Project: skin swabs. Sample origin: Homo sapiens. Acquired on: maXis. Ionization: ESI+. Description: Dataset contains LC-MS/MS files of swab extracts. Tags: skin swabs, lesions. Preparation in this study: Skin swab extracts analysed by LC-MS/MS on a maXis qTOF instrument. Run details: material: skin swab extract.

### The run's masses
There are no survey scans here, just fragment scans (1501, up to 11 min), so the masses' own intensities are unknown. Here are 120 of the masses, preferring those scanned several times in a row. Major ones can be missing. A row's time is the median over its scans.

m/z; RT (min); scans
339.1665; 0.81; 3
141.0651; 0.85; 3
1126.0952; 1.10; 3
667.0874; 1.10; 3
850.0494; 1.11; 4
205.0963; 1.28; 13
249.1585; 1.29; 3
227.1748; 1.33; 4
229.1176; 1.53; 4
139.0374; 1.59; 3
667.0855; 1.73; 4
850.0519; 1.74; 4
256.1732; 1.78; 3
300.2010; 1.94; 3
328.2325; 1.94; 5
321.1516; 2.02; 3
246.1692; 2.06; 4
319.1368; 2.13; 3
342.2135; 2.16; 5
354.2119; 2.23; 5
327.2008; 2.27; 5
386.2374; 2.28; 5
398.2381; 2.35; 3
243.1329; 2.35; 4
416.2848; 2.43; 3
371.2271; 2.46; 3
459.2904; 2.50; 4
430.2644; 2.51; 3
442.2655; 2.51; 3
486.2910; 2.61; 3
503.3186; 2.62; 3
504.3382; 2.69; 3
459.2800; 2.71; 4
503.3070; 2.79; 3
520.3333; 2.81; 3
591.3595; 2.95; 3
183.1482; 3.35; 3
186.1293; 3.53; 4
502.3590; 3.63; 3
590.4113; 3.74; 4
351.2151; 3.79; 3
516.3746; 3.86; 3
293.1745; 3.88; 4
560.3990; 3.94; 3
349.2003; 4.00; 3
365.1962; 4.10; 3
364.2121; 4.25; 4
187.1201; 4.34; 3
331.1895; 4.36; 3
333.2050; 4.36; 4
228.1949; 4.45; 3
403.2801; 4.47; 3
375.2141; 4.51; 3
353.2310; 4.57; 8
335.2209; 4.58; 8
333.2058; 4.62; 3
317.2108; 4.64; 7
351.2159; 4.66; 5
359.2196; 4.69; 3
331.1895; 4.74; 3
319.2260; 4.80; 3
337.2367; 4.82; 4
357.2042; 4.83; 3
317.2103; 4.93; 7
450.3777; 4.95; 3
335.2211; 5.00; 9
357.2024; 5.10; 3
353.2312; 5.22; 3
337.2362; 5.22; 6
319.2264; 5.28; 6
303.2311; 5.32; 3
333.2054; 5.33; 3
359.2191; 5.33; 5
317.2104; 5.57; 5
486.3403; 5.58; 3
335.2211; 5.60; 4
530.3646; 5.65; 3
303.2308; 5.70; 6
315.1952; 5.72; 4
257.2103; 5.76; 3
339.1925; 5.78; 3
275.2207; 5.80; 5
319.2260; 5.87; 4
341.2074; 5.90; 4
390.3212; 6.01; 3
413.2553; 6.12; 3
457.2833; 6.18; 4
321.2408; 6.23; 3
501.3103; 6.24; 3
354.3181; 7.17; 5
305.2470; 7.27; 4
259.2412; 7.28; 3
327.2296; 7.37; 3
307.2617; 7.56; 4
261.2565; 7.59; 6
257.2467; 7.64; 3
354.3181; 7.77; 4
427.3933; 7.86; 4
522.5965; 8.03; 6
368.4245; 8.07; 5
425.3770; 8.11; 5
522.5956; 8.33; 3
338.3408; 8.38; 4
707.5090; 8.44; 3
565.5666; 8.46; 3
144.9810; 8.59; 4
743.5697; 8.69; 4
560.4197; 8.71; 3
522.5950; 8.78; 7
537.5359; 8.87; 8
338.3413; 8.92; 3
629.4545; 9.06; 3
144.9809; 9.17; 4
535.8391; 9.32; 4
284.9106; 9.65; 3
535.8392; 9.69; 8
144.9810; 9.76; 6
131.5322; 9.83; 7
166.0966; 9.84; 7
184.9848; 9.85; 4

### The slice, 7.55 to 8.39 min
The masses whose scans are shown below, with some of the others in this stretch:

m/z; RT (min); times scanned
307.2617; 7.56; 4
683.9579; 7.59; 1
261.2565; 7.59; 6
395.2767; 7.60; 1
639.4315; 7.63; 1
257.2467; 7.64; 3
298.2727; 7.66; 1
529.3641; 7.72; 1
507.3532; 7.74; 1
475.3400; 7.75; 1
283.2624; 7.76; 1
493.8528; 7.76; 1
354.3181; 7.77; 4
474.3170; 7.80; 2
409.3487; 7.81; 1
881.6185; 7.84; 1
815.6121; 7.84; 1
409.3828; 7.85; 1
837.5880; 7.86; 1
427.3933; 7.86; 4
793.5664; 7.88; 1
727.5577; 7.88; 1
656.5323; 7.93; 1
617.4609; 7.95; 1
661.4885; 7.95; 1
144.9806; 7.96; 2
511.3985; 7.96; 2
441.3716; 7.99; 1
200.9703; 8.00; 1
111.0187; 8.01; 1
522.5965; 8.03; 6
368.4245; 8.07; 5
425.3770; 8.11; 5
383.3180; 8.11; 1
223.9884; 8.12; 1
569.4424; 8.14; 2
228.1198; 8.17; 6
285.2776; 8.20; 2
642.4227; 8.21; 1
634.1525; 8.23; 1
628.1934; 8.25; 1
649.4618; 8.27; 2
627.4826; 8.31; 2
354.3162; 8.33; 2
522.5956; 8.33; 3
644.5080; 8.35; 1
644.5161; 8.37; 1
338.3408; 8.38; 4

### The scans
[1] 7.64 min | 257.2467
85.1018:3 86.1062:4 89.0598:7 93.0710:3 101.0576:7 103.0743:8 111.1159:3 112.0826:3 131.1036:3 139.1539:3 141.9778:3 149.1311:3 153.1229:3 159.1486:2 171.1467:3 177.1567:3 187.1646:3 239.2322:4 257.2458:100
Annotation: Ion formula C16H33O2+; adduct and structure open.

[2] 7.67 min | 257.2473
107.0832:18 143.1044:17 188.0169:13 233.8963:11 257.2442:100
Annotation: Ion formula C16H33O2+; adduct and structure open. This scan alone may not settle the call.

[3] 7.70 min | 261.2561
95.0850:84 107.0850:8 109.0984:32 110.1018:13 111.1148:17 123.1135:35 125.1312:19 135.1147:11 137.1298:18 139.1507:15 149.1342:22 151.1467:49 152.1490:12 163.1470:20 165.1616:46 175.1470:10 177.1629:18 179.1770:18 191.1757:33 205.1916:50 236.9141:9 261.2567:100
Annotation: Ion formula C19H33+; adduct and structure open. This scan alone may not settle the call.

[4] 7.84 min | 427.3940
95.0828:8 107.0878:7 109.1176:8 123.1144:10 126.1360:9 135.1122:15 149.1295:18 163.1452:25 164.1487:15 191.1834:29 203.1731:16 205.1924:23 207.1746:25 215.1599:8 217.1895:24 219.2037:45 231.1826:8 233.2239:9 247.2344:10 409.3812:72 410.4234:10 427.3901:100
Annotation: Ion formula C30H51O+; adduct and structure open.

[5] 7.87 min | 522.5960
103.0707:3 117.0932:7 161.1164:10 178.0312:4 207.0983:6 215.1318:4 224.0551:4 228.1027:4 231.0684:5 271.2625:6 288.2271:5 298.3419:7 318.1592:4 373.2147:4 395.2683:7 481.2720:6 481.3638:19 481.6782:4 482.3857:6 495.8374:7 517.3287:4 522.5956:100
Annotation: Tentative composition C36H76N+. This scan alone may not settle the call.

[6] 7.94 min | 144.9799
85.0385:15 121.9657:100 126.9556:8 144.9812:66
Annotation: Reads as inorganic or metal-containing ion. This scan alone may not settle the call.

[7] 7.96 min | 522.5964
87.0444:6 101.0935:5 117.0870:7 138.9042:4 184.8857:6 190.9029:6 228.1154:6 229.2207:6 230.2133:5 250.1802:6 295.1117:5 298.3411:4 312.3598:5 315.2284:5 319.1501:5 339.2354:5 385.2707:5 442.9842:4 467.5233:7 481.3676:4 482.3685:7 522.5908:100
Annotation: Tentative composition C36H76N+.

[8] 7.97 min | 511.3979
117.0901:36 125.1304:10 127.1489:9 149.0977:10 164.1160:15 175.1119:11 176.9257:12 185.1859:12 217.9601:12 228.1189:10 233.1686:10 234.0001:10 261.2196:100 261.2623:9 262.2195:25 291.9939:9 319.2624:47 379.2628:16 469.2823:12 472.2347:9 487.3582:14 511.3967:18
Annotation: Tentative composition C30H55O6+.
Peaks: 511.3967: precursor; 319.2624: C21H35O2+; 261.2196: C18H29O+; 175.1119: C12H15O+; 149.0977: C10H13O+; 127.1489: C9H19+; 117.0901: C6H13O2+
Structure candidates for C30H54O6 [M+H]+, most likely first: CCCCCCCCCc1ccccc1OCC(C)OCC(C)OCC(C)OCC(C)OCC(C)O: 10%; CCCCCCCCCc1ccccc1OC(C)COC(C)COC(C)COC(C)COC(C)CO: 4%; none of these: 86%

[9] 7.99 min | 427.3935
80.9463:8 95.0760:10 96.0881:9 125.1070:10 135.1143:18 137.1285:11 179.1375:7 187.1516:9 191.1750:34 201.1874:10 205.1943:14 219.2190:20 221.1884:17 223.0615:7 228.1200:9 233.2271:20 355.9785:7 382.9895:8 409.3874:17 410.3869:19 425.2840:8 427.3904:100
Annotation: Tentative composition C30H51O+.

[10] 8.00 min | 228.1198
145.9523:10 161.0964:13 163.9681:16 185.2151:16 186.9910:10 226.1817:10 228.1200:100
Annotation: Ion formula C9H19NNaO4+; adduct and structure open. This ion alone may not settle the call.

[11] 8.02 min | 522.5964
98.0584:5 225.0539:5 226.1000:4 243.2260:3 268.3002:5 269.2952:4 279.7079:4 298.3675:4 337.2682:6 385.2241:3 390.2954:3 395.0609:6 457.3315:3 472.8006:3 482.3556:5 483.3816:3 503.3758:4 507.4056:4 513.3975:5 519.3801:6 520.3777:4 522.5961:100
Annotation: Tentative composition C36H76N+. This scan alone may not settle the call.

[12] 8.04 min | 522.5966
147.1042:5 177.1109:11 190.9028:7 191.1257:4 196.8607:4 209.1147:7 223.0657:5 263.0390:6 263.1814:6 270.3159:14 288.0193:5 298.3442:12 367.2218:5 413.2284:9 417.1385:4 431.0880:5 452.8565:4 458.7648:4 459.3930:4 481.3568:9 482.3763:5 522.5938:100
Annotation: Tentative composition C36H76N+.

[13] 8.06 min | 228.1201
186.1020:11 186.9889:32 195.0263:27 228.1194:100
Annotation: Ion formula C9H19NNaO4+; adduct and structure open. This ion alone may not settle the call.

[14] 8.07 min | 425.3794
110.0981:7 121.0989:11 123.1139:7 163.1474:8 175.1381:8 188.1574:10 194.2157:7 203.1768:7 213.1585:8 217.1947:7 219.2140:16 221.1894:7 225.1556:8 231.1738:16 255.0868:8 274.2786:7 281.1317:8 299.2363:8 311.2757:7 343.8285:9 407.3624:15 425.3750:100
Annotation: Tentative composition C30H49O+.

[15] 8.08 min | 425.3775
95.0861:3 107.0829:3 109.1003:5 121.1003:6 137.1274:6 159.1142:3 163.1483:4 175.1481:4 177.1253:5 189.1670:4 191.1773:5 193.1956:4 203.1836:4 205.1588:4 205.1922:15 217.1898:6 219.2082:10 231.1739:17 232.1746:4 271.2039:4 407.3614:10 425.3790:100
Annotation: Ion formula C30H49O+; adduct and structure open.

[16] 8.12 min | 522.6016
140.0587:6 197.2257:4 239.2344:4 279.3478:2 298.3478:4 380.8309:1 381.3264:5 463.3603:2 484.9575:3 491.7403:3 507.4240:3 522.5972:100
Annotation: Tentative composition C36H76N+. This scan alone may not settle the call.

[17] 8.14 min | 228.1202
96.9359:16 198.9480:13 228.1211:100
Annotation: Ion formula C9H19NNaO4+; adduct and structure open. This ion alone may not settle the call.

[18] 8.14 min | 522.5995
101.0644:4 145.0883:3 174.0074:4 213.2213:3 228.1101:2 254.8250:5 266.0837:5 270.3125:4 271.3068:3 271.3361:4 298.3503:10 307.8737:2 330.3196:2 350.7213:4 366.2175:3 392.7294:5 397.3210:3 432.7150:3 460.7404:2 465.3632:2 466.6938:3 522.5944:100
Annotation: Tentative composition C36H76N+. This scan alone may not settle the call.

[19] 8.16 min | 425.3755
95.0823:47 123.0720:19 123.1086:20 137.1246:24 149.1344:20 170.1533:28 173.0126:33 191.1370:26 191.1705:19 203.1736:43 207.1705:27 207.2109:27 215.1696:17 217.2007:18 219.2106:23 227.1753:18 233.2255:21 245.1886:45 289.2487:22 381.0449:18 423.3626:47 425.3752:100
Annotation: Ion formula C30H49O+; adduct and structure open. This scan alone may not settle the call. Some main peaks are unassigned, so the spectrum may be mixed.

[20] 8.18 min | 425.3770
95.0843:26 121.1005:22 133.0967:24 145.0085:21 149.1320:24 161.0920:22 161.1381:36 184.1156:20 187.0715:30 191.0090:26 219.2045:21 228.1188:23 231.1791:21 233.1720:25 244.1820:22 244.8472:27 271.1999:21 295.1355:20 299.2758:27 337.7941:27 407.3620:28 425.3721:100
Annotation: Tentative composition C30H49O+. This scan alone may not settle the call. Some main peaks are unassigned, so the spectrum may be mixed.

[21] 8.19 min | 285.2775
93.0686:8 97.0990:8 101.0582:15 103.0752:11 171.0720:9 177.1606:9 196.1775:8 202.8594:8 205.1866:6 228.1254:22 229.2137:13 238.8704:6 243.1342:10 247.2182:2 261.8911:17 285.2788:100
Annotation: Ion formula C18H37O2+; adduct and structure open. This scan alone may not settle the call.

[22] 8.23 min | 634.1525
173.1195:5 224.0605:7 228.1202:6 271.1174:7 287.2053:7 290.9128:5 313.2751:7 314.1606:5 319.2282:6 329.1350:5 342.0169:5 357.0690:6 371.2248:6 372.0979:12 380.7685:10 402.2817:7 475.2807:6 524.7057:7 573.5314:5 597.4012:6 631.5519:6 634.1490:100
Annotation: Tentative composition C27H30NaO16+. What was isolated is the M+1 isotope of that ion.

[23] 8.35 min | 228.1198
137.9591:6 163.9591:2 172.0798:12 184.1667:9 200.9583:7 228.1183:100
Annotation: Ion formula C9H19NNaO4+; adduct and structure open. This ion alone may not settle the call.

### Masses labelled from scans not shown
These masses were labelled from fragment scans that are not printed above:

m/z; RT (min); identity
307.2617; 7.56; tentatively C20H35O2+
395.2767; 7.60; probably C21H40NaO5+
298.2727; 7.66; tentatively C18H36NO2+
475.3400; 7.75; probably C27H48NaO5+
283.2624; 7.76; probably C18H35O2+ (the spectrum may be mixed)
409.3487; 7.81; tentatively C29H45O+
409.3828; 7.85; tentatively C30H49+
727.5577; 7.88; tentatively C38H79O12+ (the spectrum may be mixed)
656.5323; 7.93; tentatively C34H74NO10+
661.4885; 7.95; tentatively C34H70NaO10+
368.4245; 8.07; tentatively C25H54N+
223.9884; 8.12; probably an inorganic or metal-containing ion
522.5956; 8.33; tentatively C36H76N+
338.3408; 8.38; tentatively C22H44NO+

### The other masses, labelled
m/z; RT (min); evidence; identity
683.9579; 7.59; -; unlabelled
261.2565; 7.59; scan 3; probably C19H33+
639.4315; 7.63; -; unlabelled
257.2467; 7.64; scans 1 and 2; probably C16H33O2+
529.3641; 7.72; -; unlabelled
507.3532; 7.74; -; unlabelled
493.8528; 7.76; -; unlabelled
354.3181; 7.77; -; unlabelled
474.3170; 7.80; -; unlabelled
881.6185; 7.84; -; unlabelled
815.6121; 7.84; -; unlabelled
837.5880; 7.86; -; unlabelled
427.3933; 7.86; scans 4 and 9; probably C30H51O+
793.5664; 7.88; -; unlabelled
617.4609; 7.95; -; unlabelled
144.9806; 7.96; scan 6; probably an inorganic or metal-containing ion
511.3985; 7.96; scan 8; tentatively C30H55O6+
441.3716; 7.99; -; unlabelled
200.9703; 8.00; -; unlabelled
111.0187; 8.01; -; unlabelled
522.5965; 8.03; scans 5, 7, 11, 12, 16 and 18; tentatively C36H76N+
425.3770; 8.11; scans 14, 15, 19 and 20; tentatively C30H49O+
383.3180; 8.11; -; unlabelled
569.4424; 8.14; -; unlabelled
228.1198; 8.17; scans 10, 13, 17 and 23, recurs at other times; probably C9H19NNaO4+ (perhaps background, or a peak's tail)
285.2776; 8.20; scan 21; probably C18H37O2+
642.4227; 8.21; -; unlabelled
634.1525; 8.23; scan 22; perhaps an isotope peak of C27H30NaO16+
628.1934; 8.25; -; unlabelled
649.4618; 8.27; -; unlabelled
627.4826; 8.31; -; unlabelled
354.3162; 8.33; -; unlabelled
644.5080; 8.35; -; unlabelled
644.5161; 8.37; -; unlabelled